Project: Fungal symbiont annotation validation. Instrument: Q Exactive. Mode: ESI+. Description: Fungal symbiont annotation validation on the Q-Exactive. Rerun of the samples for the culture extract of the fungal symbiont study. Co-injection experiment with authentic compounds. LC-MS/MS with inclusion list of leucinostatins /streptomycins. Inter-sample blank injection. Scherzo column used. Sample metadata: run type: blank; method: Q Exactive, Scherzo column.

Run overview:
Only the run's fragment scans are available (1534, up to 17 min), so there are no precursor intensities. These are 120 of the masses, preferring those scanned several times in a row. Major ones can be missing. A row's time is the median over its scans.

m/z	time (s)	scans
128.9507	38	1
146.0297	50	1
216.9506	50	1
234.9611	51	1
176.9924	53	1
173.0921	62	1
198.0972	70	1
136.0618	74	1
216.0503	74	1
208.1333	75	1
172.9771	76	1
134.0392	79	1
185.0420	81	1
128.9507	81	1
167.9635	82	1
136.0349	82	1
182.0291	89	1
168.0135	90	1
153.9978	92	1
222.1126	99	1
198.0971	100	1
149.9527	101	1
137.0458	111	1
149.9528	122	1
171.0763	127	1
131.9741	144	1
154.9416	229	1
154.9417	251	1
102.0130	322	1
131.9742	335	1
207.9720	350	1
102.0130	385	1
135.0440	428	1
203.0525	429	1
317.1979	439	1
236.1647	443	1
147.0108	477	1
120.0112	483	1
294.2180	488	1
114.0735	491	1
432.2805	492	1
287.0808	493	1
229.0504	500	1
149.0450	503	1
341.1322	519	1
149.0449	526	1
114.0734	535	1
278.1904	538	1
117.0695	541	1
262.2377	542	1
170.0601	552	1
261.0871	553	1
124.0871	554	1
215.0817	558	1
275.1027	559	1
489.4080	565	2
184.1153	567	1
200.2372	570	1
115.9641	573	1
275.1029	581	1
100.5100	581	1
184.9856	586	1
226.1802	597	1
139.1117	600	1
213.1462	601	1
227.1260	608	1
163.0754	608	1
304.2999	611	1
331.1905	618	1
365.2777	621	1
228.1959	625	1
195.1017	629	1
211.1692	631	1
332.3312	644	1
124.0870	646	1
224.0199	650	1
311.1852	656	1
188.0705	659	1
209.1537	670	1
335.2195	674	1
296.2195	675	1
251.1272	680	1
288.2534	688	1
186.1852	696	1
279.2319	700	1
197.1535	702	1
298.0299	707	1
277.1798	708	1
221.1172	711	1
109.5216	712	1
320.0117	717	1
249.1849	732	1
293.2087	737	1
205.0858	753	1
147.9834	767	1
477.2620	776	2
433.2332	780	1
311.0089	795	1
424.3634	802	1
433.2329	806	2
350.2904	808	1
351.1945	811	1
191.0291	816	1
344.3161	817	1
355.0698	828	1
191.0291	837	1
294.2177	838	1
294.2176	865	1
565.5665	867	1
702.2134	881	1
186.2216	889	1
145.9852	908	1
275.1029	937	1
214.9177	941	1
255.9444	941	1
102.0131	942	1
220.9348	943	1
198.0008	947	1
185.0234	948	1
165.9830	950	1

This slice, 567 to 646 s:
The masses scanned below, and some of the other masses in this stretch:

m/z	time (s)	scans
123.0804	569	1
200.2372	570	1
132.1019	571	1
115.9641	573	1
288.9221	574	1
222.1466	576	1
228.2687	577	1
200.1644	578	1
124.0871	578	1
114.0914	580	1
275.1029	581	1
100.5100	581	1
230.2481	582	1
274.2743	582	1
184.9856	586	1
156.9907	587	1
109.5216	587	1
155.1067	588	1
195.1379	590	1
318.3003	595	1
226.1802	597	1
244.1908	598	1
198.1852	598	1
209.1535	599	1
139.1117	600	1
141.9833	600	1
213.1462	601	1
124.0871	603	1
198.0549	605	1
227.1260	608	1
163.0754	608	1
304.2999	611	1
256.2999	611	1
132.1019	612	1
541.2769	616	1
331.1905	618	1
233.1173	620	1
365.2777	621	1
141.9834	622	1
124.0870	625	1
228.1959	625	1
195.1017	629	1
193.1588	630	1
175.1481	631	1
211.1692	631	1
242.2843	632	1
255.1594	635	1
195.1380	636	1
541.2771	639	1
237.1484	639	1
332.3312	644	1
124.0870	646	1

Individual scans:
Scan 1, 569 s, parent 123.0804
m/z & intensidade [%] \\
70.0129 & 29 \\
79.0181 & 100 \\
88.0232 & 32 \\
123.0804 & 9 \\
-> Ion C8H11O+, likely [M+H]+ of C8H10O; structure open. Estimated probability 0.93.
Structure candidates for C8H10O [M+H]+, most likely first:
  4-Methylbenzyl alcohol, Cc1ccc(CO)cc1 0.34
  something else 0.66
Annotated peaks:
  79.0181 C5H3O+ (loss of C3H8)
  123.0804 C8H11O+ precursor

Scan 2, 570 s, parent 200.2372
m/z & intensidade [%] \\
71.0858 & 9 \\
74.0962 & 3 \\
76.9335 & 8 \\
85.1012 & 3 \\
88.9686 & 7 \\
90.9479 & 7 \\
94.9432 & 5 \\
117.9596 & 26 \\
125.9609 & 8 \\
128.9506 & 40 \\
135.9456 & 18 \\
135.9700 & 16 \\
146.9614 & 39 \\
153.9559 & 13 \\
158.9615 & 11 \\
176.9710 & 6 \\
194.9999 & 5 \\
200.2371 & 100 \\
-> Tentative composition C13H30N+. The call may need more than this one scan. Some main peaks are unassigned, so the spectrum may be mixed.

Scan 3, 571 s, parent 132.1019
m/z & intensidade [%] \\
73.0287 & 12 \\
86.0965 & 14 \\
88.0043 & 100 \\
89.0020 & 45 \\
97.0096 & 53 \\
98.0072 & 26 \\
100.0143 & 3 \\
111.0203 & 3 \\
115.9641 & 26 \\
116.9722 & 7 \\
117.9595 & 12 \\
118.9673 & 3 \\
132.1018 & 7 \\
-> Ion C6H14NO2+, likely [M+H]+ of C6H13NO2; structure open. Some main peaks are unassigned, so the spectrum may be mixed.

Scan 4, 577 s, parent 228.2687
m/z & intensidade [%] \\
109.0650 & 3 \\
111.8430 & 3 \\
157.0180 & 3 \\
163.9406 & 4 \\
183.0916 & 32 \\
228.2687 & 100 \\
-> Tentative composition C15H34N+.

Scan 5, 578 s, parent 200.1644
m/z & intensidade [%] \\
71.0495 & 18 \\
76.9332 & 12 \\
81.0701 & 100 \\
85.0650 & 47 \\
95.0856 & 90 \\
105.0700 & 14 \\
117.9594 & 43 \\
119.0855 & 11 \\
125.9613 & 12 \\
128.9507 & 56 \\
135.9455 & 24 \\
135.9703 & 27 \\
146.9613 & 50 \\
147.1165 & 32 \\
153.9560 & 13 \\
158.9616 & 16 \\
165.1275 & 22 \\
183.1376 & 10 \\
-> Ion formula C11H22NO2+; adduct and structure open. Estimated probability 0.96.
Annotated peaks:
  71.0495 C4H7O+
  81.0701 C6H9+
  85.0650 C5H9O+
  95.0856 C7H11+
  105.0700 C8H9+
  119.0855 C9H11+
  147.1165 C11H15+ (loss of 2 H2O + NH3)
  165.1275 C11H17O+ (loss of H2O + NH3)
  183.1376 C11H19O2+ (loss of NH3)

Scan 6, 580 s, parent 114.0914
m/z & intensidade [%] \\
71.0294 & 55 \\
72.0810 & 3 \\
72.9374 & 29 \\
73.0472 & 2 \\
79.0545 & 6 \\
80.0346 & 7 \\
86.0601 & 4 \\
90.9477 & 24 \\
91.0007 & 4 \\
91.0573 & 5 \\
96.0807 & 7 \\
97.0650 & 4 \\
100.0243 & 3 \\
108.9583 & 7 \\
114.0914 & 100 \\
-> Tentative composition C6H12NO+. Some main peaks are unassigned, so the spectrum may be mixed.

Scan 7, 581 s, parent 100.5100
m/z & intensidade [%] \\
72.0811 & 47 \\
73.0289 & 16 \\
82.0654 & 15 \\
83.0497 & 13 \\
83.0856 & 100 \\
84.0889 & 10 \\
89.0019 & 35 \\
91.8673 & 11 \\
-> No confident formula. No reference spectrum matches.

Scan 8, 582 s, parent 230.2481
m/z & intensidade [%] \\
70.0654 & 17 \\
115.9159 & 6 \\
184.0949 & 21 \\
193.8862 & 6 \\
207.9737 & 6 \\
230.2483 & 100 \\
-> Tentative composition C14H32NO+.

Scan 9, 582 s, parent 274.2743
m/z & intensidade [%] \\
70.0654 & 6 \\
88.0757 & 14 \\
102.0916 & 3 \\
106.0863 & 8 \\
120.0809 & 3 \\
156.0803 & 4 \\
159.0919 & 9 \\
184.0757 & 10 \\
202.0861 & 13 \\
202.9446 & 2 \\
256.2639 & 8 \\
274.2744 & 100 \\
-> Precursor loses H2O to 256.2639. No confident formula. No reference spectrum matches.

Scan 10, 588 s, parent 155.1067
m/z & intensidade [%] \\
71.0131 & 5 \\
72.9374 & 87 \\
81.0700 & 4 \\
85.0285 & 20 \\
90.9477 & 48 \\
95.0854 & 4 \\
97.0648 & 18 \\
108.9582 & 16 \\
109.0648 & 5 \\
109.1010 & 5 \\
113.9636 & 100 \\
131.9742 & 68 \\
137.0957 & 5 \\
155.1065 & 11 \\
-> Ion C9H15O2+, likely [M+H]+ of C9H14O2; structure open. Some main peaks are unassigned, so the spectrum may be mixed.

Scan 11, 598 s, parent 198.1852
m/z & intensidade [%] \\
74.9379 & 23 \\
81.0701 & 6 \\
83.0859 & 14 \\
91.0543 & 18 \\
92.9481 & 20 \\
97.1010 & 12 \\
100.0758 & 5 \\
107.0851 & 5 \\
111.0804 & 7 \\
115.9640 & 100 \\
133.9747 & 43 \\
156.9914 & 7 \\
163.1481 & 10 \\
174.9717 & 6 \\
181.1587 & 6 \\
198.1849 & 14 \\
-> Tentative composition C12H24NO+. Some main peaks are unassigned, so the spectrum may be mixed.

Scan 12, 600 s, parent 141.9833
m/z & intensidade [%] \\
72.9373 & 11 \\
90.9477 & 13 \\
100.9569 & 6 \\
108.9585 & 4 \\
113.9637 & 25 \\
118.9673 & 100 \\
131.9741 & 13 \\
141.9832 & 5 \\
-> Reads as inorganic or metal-containing ion. Estimated probability 0.80.

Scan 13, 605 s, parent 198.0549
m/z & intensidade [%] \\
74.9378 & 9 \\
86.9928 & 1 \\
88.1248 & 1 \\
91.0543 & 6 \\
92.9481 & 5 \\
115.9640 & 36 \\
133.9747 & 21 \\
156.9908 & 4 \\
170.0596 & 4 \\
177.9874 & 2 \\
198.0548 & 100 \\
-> Precursor loses CO to 170.0596. No confident formula. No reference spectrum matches.

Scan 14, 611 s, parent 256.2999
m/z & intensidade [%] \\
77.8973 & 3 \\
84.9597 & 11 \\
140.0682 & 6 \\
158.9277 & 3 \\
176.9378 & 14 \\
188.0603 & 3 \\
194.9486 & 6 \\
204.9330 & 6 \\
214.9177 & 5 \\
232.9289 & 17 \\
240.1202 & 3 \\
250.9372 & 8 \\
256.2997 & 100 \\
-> Ion formula C17H38N+; adduct and structure open.

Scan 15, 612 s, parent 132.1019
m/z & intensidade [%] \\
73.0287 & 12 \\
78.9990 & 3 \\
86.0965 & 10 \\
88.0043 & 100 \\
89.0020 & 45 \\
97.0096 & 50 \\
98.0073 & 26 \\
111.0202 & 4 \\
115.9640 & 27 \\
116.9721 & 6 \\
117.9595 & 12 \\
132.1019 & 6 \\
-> Ion formula C6H14NO2+; adduct and structure open. Some main peaks are unassigned, so the spectrum may be mixed.

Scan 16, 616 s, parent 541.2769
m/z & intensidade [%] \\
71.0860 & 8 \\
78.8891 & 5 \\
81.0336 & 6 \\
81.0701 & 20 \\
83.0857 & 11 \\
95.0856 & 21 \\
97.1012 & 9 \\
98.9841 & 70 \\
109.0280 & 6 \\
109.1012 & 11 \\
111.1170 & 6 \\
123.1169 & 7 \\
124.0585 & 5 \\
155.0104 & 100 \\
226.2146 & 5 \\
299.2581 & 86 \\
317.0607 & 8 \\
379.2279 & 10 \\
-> Tentatively the lipid LPI 15:0 (C24H47O12P, [M+H-H2O]+). Estimated probability 0.68.
Annotated peaks:
  71.0860 C5H11+
  81.0336 C5H5O+
  81.0701 C6H9+
  83.0857 C6H11+
  95.0856 C7H11+
  97.1012 C7H13+
  98.9841 H4O4P+
  109.0280 C6H5O2+
  109.1012 C8H13+
  111.1170 C8H15+
  123.1169 C9H15+
  155.0104 C3H8O5P+
  299.2581 C18H35O3+

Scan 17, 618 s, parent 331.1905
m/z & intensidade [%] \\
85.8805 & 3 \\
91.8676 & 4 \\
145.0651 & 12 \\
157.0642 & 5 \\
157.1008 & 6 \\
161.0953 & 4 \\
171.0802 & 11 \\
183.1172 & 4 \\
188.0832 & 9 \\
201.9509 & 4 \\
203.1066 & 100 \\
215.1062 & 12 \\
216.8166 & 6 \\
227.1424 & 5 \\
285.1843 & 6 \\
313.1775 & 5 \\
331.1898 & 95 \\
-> [M+H]+ of C20H26O4; a weak lead is 15-Hydroxy-7-oxodehydroabietic acid, CC(C)(O)c1ccc2c(c1)C(=O)CC1C(C)(C(=O)O)CCCC21C or something close to it. Estimated probability 0.55.
Structure candidates for C20H26O4 [M+H]+, most likely first:
  15-Hydroxy-7-oxodehydroabietic acid, CC(C)(O)c1ccc2c(c1)C(=O)CC1C(C)(C(=O)O)CCCC21C 0.39
  something else 0.61
Annotated peaks:
  145.0651 C10H9O+
  157.0642 C11H9O+
  157.1008 C12H13+
  161.0953 C11H13O+
  171.0802 C12H11O+
  183.1172 C14H15+
  203.1066 C13H15O2+
  215.1062 C14H15O2+
  227.1424 C16H19O+
  285.1843 C19H25O2+ (loss of CH2O2)
  331.1898 C20H27O4+ precursor

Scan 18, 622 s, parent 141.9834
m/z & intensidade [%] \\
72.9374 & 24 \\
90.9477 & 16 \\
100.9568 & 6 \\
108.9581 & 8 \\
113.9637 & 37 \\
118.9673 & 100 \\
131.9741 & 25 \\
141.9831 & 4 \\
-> Reads as inorganic or metal-containing ion. Estimated probability 0.80.

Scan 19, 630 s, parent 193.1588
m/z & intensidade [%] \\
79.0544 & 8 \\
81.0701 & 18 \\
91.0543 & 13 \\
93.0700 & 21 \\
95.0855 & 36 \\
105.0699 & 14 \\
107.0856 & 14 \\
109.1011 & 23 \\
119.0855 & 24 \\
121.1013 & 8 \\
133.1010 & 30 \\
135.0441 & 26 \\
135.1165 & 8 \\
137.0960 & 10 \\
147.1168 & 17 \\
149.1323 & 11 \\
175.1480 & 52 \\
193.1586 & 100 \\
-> Level 3: related to the [M+H-2H2O]+ ion of 12-Hydroxy lauric acid, O=C(O)CCCCCCCCCCCO, with +C (+12.0000 Da). 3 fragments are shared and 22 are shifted. That gives C13H21O+. Treat the relationship as a lead only.
Annotated peaks:
  79.0544 C6H7+
  81.0701 C6H9+
  91.0543 C7H7+
  93.0700 C7H9+
  95.0855 C7H11+ (loss of C6H10O)
  105.0699 C8H9+ (loss of C5H12O)
  107.0856 C8H11+ (loss of C5H10O)
  109.1011 C8H13+ (loss of C5H8O)
  119.0855 C9H11+ (loss of C4H10O)
  121.1013 C9H13+ (loss of C4H8O)
  133.1010 C10H13+ (loss of C3H8O)
  135.1165 C10H15+ (loss of C3H6O)
  137.0960 C9H13O+ (loss of C4H8)
  147.1168 C11H15+ (loss of C2H6O)
  149.1323 C11H17+ (loss of C2H4O)
  175.1480 C13H19+ (loss of H2O)
  193.1586 C13H21O+ precursor

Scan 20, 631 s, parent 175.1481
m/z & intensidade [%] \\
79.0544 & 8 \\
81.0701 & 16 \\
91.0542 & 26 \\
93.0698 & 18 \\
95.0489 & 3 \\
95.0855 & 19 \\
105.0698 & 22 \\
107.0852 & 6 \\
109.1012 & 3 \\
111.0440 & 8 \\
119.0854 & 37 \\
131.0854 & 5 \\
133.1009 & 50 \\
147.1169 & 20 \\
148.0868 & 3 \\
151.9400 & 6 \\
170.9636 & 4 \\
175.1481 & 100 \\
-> Ion formula C13H19+; adduct and structure open. May be an in-source fragment. Estimated probability 1.00.
Annotated peaks:
  79.0544 C6H7+ (loss of C7H12)
  81.0701 C6H9+ (loss of C7H10)
  91.0542 C7H7+ (loss of C6H12)
  93.0698 C7H9+ (loss of C6H10)
  95.0855 C7H11+ (loss of C6H8)
  105.0698 C8H9+ (loss of C5H10)
  107.0852 C8H11+ (loss of C5H8)
  109.1012 C8H13+ (loss of C5H6)
  119.0854 C9H11+ (loss of C4H8)
  131.0854 C10H11+ (loss of C3H8)
  133.1009 C10H13+ (loss of C3H6)
  147.1169 C11H15+ (loss of C2H4)
  175.1481 C13H19+ precursor

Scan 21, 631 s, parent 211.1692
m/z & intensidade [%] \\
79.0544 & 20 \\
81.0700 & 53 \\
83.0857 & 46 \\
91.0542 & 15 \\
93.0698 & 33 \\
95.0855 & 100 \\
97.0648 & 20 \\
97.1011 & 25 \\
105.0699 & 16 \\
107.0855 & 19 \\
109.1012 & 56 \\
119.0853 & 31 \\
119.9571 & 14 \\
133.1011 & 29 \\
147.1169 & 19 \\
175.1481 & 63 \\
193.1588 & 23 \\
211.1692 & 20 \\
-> Likely the lipid FA 13:1;O (C13H24O3, [M+H-H2O]+). Estimated probability 0.72.
Annotated peaks:
  79.0544 C6H7+
  81.0700 C6H9+
  83.0857 C6H11+
  91.0542 C7H7+
  93.0698 C7H9+
  95.0855 C7H11+
  97.0648 C6H9O+
  97.1011 C7H13+
  105.0699 C8H9+
  107.0855 C8H11+
  109.1012 C8H13+
  133.1011 C10H13+
  147.1169 C11H15+
  175.1481 C13H19+ (loss of 2 H2O)
  193.1588 C13H21O+ (loss of H2O)
  211.1692 C13H23O2+ precursor

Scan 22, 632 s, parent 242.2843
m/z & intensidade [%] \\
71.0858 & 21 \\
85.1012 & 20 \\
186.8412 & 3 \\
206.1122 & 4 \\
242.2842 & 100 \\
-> Ion formula C16H36N+; adduct and structure open. Estimated probability 1.00.
Annotated peaks:
  71.0858 C5H11+
  85.1012 C6H13+
  242.2842 C16H36N+ precursor

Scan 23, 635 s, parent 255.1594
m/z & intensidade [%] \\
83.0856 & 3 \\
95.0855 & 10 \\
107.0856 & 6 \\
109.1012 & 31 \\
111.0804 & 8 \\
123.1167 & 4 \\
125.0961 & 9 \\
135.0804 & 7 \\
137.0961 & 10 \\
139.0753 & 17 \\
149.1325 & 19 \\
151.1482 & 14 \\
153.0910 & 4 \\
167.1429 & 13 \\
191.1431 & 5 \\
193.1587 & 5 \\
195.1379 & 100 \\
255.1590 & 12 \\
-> Ion formula C14H23O4+; adduct and structure open. Estimated probability 0.99.
Annotated peaks:
  95.0855 C7H11+
  107.0856 C8H11+
  109.1012 C8H13+
  111.0804 C7H11O+
  125.0961 C8H13O+
  135.0804 C9H11O+
  137.0961 C9H13O+
  139.0753 C8H11O2+
  149.1325 C11H17+
  151.1482 C11H19+
  153.0910 C9H13O2+
  167.1429 C11H19O+ (loss of C3H4O3)
  191.1431 C13H19O+ (loss of CH2O2 + H2O)
  193.1587 C13H21O+ (loss of CH2O3)
  195.1379 C12H19O2+ (loss of C2H4O2)
  255.1590 C14H23O4+ precursor

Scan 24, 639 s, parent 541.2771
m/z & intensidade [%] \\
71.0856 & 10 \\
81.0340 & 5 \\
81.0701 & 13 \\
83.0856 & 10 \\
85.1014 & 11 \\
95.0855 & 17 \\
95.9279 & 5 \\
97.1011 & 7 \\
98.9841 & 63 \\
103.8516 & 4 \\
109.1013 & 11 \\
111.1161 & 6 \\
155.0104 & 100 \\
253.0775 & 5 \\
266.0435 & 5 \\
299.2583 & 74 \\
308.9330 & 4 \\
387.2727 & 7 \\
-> Tentatively the lipid LPI 15:0 (C24H47O12P, [M+H-H2O]+). Estimated probability 0.67.
Annotated peaks:
  71.0856 C5H11+
  81.0340 C5H5O+
  81.0701 C6H9+
  83.0856 C6H11+
  85.1014 C6H13+
  95.0855 C7H11+
  97.1011 C7H13+
  98.9841 H4O4P+
  109.1013 C8H13+
  111.1161 C8H15+
  155.0104 C3H8O5P+
  299.2583 C18H35O3+

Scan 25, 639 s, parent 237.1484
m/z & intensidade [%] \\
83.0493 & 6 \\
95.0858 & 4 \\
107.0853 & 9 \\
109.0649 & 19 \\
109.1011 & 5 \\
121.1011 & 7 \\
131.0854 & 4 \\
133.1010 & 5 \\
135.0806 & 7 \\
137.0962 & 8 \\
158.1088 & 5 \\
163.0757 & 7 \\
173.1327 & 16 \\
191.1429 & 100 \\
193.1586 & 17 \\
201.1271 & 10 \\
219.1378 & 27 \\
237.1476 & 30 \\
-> Ion C14H21O3+, likely [M+H]+ of C14H20O3; structure open. Estimated probability 0.98.
Annotated peaks:
  83.0493 C5H7O+
  107.0853 C8H11+
  109.0649 C7H9O+
  109.1011 C8H13+
  121.1011 C9H13+
  131.0854 C10H11+
  133.1010 C10H13+
  135.0806 C9H11O+
  137.0962 C9H13O+
  163.0757 C10H11O2+ (loss of C4H10O)
  173.1327 C13H17+ (loss of CH2O2 + H2O)
  191.1429 C13H19O+ (loss of CH2O2)
  193.1586 C13H21O+ (loss of CO2)
  201.1271 C14H17O+ (loss of 2 H2O)
  219.1378 C14H19O2+ (loss of H2O)
  237.1476 C14H21O3+ precursor

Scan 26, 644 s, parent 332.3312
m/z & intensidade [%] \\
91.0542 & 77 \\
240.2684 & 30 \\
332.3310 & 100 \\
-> [M]+ of C23H42N; a weak lead is Benzyl-dimethyl-tetradecylammonium, CCCCCCCCCCCCCC[N+](C)(C)Cc1ccccc1 or something close to it. Estimated probability 0.67.
Annotated peaks:
  91.0542 C7H7+
  240.2684 C16H34N+ (loss of C7H8)
  332.3310 C23H42N+ precursor

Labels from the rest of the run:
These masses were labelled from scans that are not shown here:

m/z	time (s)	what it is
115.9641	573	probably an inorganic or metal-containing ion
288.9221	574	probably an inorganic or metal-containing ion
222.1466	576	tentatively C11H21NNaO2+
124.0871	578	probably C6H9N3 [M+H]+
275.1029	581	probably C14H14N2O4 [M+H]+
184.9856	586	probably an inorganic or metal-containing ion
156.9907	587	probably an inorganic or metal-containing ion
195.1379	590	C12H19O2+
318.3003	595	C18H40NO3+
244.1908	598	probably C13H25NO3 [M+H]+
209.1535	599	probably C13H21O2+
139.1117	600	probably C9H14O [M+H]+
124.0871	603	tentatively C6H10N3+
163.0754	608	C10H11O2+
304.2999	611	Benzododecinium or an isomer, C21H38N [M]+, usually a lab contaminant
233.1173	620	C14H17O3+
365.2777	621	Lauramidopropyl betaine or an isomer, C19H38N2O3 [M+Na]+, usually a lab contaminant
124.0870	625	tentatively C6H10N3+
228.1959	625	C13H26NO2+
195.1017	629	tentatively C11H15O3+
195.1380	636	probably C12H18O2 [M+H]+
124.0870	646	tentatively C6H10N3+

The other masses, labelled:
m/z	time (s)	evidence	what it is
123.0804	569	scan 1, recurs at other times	probably C8H10O [M+H]+ (perhaps background, or a peak's tail)
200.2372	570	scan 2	tentatively C13H30N+ (the spectrum may be mixed)
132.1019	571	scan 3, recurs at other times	probably C6H13NO2 [M+H]+ (the spectrum may be mixed) (perhaps background, or a peak's tail)
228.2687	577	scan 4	tentatively C15H34N+
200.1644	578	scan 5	C11H22NO2+
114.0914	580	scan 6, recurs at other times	tentatively C6H12NO+ (the spectrum may be mixed) (perhaps background, or a peak's tail)
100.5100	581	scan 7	not assigned
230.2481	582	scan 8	tentatively C14H32NO+
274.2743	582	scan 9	not assigned
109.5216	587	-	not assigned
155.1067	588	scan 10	probably C9H14O2 [M+H]+ (the spectrum may be mixed)
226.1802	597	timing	probably [M+H-H2O]+ of the molecule that gives 244.1908 (C13H25NO3)
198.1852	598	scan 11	tentatively C12H24NO+ (the spectrum may be mixed)
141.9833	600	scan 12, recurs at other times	probably an inorganic or metal-containing ion (perhaps background, or a peak's tail)
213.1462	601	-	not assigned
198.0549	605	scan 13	not assigned
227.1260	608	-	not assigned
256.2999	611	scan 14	probably C17H38N+
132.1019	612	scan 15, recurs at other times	probably C6H14NO2+ (the spectrum may be mixed) (perhaps background, or a peak's tail)
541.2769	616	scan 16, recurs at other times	tentatively LPI 15:0, C24H47O12P [M+H-H2O]+ (perhaps background, or a peak's tail)
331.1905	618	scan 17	tentatively 15-Hydroxy-7-oxodehydroabietic acid or an isomer, C20H26O4 [M+H]+
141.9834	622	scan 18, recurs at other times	probably an inorganic or metal-containing ion (perhaps background, or a peak's tail)
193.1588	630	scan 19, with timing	probably [M+H-2H2O]+ of the molecule that gives 211.1692 (likely FA 13:1;O)
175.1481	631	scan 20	C13H19+
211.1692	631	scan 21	likely FA 13:1;O, C13H24O3 [M+H-H2O]+
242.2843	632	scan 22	C16H36N+
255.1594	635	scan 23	C14H23O4+
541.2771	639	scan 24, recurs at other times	tentatively LPI 15:0, C24H47O12P [M+H-H2O]+ (perhaps background, or a peak's tail)
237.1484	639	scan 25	probably C14H20O3 [M+H]+
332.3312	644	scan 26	tentatively Benzyl-dimethyl-tetradecylammonium or an isomer, C23H42N [M]+, usually a lab contaminant

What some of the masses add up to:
- At 598 s, 2 masses probably come from one molecule, C13H25NO3: 244.1908 [M+H]+ and 226.1802 [M+H-H2O]+.
- At 631 s, 2 masses probably come from one molecule, likely FA 13:1;O (C13H24O3): 211.1692 [M+H-H2O]+ and 193.1588 [M+H-2H2O]+.